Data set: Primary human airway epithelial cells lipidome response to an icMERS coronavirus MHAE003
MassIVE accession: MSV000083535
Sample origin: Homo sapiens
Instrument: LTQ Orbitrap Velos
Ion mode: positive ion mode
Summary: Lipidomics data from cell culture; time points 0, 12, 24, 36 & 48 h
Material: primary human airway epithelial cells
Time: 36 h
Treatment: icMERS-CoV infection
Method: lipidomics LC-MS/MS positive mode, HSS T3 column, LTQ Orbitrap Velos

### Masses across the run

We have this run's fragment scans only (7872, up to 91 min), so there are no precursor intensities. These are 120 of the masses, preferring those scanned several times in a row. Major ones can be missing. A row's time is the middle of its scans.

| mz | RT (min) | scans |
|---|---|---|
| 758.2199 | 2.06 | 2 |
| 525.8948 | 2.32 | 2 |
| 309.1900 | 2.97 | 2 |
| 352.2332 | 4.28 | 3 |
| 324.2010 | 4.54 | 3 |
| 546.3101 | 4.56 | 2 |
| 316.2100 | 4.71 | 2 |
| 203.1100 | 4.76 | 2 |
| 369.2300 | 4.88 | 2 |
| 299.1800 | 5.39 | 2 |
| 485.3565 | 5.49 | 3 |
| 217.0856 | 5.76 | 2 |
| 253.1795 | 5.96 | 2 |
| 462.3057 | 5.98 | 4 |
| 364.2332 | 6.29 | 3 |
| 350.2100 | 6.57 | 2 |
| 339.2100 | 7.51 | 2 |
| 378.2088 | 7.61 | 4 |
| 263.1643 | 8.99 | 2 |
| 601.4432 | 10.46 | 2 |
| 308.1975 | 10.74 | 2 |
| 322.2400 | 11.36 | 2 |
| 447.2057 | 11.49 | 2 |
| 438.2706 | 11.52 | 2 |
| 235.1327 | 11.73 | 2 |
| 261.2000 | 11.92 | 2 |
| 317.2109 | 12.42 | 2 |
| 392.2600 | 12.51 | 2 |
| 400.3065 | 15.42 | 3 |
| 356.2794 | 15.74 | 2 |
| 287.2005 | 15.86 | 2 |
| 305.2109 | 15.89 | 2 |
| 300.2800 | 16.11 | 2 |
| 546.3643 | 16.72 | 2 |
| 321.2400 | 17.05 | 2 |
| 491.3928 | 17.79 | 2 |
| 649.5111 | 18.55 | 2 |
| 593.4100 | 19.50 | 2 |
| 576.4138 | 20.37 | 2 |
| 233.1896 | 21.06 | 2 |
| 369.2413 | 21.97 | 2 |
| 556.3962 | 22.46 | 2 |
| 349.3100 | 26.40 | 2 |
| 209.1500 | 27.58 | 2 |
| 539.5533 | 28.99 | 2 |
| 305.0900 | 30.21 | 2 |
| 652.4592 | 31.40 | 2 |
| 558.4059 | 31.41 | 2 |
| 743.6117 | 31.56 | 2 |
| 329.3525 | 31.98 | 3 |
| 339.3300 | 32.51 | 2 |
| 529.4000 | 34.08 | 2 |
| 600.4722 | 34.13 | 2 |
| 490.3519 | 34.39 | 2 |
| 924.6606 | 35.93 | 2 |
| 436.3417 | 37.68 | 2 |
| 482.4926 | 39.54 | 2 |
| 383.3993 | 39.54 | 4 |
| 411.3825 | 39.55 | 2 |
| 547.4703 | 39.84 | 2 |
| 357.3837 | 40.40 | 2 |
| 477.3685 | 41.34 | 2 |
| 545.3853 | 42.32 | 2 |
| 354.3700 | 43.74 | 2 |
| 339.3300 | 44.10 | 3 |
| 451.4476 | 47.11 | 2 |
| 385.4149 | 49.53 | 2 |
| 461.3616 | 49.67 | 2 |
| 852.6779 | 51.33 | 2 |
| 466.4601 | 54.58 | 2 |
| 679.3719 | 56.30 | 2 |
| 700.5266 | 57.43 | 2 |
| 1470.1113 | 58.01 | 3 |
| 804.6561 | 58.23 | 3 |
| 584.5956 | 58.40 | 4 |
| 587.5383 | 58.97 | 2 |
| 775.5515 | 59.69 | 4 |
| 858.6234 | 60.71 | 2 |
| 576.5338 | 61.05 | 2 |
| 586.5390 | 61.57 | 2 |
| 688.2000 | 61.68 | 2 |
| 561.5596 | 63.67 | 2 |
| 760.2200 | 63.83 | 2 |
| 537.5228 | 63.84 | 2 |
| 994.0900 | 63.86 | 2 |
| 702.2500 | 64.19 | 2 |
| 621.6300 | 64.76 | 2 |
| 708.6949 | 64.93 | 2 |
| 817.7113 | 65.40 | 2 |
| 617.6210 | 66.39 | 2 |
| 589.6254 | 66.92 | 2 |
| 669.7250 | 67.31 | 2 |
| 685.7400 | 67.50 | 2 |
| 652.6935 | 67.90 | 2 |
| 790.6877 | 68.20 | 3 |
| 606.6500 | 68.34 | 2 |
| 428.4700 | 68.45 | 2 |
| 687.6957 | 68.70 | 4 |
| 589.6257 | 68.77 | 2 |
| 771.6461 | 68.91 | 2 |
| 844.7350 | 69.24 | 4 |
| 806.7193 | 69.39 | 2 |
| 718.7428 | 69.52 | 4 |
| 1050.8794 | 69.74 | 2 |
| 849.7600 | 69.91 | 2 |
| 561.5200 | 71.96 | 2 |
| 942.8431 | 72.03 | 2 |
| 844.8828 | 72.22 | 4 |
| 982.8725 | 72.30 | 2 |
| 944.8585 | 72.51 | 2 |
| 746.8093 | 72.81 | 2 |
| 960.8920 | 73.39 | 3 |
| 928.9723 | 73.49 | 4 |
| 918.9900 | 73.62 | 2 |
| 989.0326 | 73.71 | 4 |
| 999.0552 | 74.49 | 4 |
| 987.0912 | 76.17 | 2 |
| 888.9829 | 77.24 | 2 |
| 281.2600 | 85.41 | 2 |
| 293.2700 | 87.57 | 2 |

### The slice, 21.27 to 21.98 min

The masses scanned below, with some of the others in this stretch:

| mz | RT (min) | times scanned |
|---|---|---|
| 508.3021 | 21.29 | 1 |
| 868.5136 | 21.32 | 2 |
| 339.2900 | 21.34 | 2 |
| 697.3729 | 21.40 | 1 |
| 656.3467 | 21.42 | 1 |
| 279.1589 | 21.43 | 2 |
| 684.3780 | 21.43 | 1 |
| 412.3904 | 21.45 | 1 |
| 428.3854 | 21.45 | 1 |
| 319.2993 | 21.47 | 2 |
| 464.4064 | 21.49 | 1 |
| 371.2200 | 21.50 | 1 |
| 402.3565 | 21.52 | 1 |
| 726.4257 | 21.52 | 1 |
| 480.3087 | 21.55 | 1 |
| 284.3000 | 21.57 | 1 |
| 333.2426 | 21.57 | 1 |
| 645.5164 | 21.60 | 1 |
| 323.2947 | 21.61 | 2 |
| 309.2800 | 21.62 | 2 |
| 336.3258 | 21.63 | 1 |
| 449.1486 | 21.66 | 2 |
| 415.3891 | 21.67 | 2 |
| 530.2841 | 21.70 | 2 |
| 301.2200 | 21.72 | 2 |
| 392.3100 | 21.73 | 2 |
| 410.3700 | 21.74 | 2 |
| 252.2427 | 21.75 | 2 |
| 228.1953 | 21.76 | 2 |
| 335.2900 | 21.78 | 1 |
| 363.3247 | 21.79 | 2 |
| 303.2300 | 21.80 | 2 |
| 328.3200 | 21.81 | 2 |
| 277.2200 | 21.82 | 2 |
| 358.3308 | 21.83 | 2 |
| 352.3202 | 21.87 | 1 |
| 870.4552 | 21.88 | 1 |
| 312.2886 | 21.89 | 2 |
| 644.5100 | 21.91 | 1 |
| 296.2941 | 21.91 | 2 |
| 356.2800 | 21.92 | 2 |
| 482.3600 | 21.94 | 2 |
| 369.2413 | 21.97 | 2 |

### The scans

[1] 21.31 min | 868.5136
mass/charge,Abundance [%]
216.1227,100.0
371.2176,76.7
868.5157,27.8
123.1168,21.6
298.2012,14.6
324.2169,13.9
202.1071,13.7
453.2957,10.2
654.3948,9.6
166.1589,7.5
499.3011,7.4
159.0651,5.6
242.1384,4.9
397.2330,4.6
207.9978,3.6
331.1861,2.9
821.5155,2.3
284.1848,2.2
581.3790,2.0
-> By mass alone: 166.1589 C11H20N+, 123.1168 C9H15+. No confident formula. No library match.

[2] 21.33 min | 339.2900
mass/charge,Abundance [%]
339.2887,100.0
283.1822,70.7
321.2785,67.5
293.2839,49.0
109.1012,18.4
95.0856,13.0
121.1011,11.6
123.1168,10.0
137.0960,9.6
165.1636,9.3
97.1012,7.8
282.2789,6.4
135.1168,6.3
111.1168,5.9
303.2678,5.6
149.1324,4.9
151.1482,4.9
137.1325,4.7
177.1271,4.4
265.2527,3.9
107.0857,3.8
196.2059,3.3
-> Likely formula C21H38O3 ([M+H]+, ion C21H39O3+).
Peak assignments:
- 339.2887: C21H39O3+ (precursor)
- 321.2785: C21H37O2+
- 303.2678: C21H35O+
- 293.2839: C20H37O+
- 265.2527: C18H33O+
- 177.1271: C12H17O+
- 165.1636: C12H21+
- 151.1482: C11H19+
- 149.1324: C11H17+
- 137.1325: C10H17+
- 137.0960: C9H13O+
- 135.1168: C10H15+
- 123.1168: C9H15+
- 121.1011: C9H13+
- 111.1168: C8H15+
- 109.1012: C8H13+
- 107.0857: C8H11+
- 97.1012: C7H13+
- 95.0856: C7H11+

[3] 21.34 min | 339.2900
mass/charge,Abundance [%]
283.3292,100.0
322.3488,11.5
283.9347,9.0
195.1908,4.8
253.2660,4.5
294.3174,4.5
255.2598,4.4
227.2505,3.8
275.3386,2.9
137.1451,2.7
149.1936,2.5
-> Ion formula C21H39O3+; adduct and structure open. A better scan would help confirm this. Much of the strong signal is not assigned to this ion.

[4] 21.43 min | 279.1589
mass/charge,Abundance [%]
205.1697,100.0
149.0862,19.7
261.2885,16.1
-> Ion formula C16H23O4+; adduct and structure open. A better scan would help confirm this. Much of the strong signal is not assigned to this ion.

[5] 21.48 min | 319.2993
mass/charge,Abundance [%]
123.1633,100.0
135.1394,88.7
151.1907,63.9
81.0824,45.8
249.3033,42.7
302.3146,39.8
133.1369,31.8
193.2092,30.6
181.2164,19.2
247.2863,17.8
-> Ion formula C22H39O+; adduct and structure open. A better scan would help confirm this.

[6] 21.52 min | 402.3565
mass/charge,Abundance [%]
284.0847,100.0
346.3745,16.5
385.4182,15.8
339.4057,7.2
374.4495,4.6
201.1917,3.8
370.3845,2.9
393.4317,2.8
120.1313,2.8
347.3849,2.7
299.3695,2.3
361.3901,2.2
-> Best ion formula, uncertain: C23H48NO4+. A better scan would help confirm this. Much of the strong signal is not assigned to this ion.

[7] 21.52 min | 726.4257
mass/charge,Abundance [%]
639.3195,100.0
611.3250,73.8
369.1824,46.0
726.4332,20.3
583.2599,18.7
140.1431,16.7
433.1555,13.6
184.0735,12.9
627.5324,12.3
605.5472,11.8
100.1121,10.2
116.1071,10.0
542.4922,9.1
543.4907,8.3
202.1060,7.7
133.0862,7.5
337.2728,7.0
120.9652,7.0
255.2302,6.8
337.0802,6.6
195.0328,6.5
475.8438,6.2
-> By mass alone: 140.1431 C9H18N+, 100.1121 C6H14N+. No confident formula. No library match.

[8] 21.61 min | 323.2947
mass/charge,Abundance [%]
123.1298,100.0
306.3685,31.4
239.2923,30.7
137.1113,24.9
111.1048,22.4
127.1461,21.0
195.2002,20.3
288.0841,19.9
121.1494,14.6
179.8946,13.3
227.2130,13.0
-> Best ion formula, uncertain: C21H39O2+. A better scan would help confirm this. Much of the strong signal is not assigned to this ion.

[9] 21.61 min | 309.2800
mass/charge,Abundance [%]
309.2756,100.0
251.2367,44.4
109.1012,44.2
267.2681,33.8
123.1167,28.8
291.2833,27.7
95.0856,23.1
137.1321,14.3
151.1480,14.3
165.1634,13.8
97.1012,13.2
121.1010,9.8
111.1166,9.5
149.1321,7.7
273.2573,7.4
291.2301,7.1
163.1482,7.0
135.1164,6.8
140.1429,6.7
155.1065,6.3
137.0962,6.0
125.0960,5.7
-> By mass alone: 165.1634 C12H21+, 163.1482 C12H19+, 151.1480 C11H19+, 149.1321 C11H17+, 137.1321 C10H17+, 135.1164 C10H15+, 123.1167 C9H15+, 121.1010 C9H13+, 111.1166 C8H15+, 109.1012 C8H13+, 97.1012 C7H13+, 95.0856 C7H11+. No confident formula. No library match.

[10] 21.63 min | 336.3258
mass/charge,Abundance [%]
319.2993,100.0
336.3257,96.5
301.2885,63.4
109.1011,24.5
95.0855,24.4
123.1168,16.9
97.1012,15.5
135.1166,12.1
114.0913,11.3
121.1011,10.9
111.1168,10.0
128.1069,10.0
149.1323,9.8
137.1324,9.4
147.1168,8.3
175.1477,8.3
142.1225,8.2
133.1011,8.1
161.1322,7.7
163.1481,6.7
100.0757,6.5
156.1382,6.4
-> Tentatively the lipid FA 22:2 amide (C22H41NO, [M+H]+).
Peak assignments:
- 336.3257: C22H42NO+ (precursor)
- 319.2993: C22H39O+
- 301.2885: C22H37+
- 175.1477: C13H19+
- 163.1481: C12H19+
- 161.1322: C12H17+
- 156.1382: C9H18NO+
- 149.1323: C11H17+
- 147.1168: C11H15+
- 142.1225: C8H16NO+
- 137.1324: C10H17+
- 135.1166: C10H15+
- 133.1011: C10H13+
- 128.1069: C7H14NO+
- 123.1168: C9H15+
- 121.1011: C9H13+
- 114.0913: C6H12NO+
- 111.1168: C8H15+
- 109.1011: C8H13+
- 100.0757: C5H10NO+
- 97.1012: C7H13+
- 95.0855: C7H11+

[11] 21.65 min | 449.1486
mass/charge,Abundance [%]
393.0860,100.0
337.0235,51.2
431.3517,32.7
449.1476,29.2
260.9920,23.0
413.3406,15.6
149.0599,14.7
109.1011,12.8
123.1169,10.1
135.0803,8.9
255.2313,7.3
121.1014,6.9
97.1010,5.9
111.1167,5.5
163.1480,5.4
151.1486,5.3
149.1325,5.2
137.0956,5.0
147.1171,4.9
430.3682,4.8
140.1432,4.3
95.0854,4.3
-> Best ion formula, uncertain: C19H31O8P2+. A better scan would help confirm this.
Structure candidates for C19H30O8P2 [M+H]+, most likely first:
- CC(C)(C)c1ccc(OP2(=O)OCC3(COP(=O)(O)OC3)CO2)c(C(C)(C)C)c1: 28%
- not listed: 72%
Peak assignments:
- 449.1476: C19H31O8P2+ (precursor)
- 393.0860: C15H23O8P2+
- 337.0235: C11H15O8P2+
- 260.9920: C5H11O8P2+
- 255.2313: C16H31O2+
- 163.1480: C12H19+
- 151.1486: C11H19+
- 149.1325: C11H17+
- 149.0599: C9H9O2+
- 147.1171: C11H15+
- 137.0956: C9H13O+
- 135.0803: C9H11O+
- 123.1169: C9H15+
- 121.1014: C9H13+
- 111.1167: C8H15+
- 109.1011: C8H13+
- 97.1010: C7H13+
- 95.0854: C7H11+

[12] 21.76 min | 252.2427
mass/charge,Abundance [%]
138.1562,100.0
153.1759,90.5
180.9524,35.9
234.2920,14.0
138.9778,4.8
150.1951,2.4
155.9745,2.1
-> Ion formula C15H30N3+; adduct and structure open. A better scan would help confirm this. Much of the strong signal is not assigned to this ion.

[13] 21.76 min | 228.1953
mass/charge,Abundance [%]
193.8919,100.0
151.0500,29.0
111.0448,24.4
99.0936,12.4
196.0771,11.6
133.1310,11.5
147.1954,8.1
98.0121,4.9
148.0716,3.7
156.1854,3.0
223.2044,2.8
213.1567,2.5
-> Best ion formula, uncertain: C13H26NO2+. Much of the strong signal is not assigned to this ion.

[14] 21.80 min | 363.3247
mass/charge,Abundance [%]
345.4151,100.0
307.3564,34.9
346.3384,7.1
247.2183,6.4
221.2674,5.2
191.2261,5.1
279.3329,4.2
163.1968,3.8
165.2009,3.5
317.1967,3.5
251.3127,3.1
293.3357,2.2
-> Best ion formula, uncertain: C24H43O2+. A better scan would help confirm this. Much of the strong signal is not assigned to this ion.

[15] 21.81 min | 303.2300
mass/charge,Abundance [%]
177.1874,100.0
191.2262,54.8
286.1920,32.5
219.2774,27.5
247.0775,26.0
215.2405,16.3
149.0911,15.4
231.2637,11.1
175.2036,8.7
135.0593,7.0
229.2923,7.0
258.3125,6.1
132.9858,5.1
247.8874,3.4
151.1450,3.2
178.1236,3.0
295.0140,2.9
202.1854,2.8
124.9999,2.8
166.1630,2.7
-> Best ion formula, uncertain: C20H31O2+. A better scan would help confirm this. Much of the strong signal is not assigned to this ion.

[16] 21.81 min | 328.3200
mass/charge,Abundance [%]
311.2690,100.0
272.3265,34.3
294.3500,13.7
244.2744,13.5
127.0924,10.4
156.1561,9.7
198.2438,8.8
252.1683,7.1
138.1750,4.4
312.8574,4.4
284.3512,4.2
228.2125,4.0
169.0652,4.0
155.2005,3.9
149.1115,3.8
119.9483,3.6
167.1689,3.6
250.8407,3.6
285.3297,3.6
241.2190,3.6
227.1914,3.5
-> Ion formula C20H42NO2+; adduct and structure open.

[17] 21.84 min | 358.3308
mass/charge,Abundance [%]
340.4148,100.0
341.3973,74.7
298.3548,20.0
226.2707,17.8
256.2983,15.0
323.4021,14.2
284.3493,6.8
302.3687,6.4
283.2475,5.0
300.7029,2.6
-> Best ion formula, uncertain: C21H44NO3+. Much of the strong signal is not assigned to this ion.

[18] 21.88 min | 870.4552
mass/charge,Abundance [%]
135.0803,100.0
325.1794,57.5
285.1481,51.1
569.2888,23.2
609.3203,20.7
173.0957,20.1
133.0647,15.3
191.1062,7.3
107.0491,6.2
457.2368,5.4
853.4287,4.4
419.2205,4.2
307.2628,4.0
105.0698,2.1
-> Likely formula C54H60O9 ([M+NH4]+, ion C54H64NO9+). Likely class: Benzene and substituted derivatives.
Structure candidates for C54H60O9 [M+NH4]+, most likely first:
- CC1(C)c2ccc(cc2)OCC(O)COc2ccc(cc2)C(C)(C)c2ccc(cc2)OCC(O)COc2ccc(cc2)C(C)(C)c2ccc(cc2)OCC(O)COc2ccc1cc2: 16%
- CC(C)(c1ccc(O)cc1)c1ccc(OCC(O)COc2ccc(C(C)(C)c3ccc(OCC(O)COc4ccc(C(C)(C)c5ccc(OCC6CO6)cc5)cc4)cc3)cc2)cc1 (in silico): 6%
- C=C(C)c1ccccc1OCC(O)COc1ccc(C(C)(C)c2ccc(OCC(O)COc3ccc(C(C)(C)c4ccc(OCC(O)COc5ccccc5)cc4)cc3)cc2)cc1 (in silico): 3%
- not listed: 75%
Peak assignments:
- 853.4287: C54H61O9+
- 609.3203: C39H45O6+
- 569.2888: C36H41O6+
- 457.2368: C30H33O4+
- 419.2205: C27H31O4+
- 325.1794: C21H25O3+
- 307.2628: C20H35O2+
- 285.1481: C18H21O3+
- 191.1062: C12H15O2+
- 173.0957: C12H13O+
- 135.0803: C9H11O+
- 133.0647: C9H9O+
- 107.0491: C7H7O+

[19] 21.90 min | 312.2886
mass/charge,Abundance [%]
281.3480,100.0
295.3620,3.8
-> Ion formula C19H38NO2+; adduct and structure open. Much of the strong signal is not assigned to this ion.

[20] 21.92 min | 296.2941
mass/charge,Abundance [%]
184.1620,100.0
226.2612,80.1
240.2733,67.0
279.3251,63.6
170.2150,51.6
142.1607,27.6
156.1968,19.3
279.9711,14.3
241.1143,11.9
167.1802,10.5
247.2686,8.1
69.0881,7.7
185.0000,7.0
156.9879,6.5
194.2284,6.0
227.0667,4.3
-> Ion formula C19H38NO+; adduct and structure open. A better scan would help confirm this. Much of the strong signal is not assigned to this ion.

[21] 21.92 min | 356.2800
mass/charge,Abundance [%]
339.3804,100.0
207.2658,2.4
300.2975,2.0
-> Best ion formula, uncertain: C20H38NO4+. A better scan would help confirm this. Much of the strong signal is not assigned to this ion.

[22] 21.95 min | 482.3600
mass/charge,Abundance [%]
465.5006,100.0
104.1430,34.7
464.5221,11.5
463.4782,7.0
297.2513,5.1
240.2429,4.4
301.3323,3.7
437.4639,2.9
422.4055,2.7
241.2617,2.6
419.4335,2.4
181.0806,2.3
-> Ion formula C24H53NO6P+; adduct and structure open. A better scan would help confirm this.

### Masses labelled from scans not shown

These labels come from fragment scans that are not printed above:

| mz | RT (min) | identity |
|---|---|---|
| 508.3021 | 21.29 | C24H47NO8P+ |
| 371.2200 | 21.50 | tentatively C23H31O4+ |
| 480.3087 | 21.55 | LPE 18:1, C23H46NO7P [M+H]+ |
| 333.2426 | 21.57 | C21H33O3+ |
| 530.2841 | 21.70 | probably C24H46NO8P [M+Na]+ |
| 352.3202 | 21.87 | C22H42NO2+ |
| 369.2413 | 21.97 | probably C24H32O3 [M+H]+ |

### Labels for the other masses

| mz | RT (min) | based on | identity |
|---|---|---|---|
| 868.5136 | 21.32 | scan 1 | unassigned |
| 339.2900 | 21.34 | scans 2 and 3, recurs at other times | probably C21H38O3 [M+H]+ (perhaps background, or a peak's tail) |
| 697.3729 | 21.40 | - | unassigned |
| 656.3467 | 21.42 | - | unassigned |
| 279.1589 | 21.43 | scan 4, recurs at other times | probably C16H23O4+ (the spectrum may be mixed) (perhaps background, or a peak's tail) |
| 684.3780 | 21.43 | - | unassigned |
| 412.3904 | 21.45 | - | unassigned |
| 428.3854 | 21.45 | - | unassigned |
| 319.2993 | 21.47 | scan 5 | probably C22H39O+ |
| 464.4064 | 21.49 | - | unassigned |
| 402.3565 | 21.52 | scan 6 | tentatively C23H48NO4+ (the spectrum may be mixed) |
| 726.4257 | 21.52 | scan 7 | unassigned |
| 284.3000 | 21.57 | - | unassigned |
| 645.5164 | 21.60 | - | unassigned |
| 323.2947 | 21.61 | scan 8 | tentatively C21H39O2+ (the spectrum may be mixed) |
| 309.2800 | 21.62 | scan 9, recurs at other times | unassigned (perhaps background, or a peak's tail) |
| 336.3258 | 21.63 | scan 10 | tentatively FA 22:2 amide, C22H41NO [M+H]+, usually a lab contaminant |
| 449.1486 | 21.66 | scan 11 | tentatively C19H31O8P2+ |
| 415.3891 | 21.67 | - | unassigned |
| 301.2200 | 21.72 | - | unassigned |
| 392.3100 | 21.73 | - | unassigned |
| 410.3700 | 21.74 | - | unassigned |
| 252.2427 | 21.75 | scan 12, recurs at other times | probably C15H30N3+ (the spectrum may be mixed) (perhaps background, or a peak's tail) |
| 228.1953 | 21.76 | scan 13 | tentatively C13H26NO2+ (the spectrum may be mixed) |
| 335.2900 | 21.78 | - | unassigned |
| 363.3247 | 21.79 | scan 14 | tentatively C24H43O2+ (the spectrum may be mixed) |
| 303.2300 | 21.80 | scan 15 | tentatively C20H31O2+ (the spectrum may be mixed) |
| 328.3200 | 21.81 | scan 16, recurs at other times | probably C20H42NO2+ (perhaps background, or a peak's tail) |
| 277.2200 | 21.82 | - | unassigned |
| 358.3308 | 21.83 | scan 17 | tentatively C21H44NO3+ (the spectrum may be mixed) |
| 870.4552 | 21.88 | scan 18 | probably C54H60O9 [M+NH4]+ |
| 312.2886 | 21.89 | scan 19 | probably C19H38NO2+ (the spectrum may be mixed) |
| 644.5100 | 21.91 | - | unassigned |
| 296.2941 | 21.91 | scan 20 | probably C19H38NO+ (the spectrum may be mixed) |
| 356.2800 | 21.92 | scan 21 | tentatively C20H38NO4+ (the spectrum may be mixed) |
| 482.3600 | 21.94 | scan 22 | probably C24H53NO6P+ |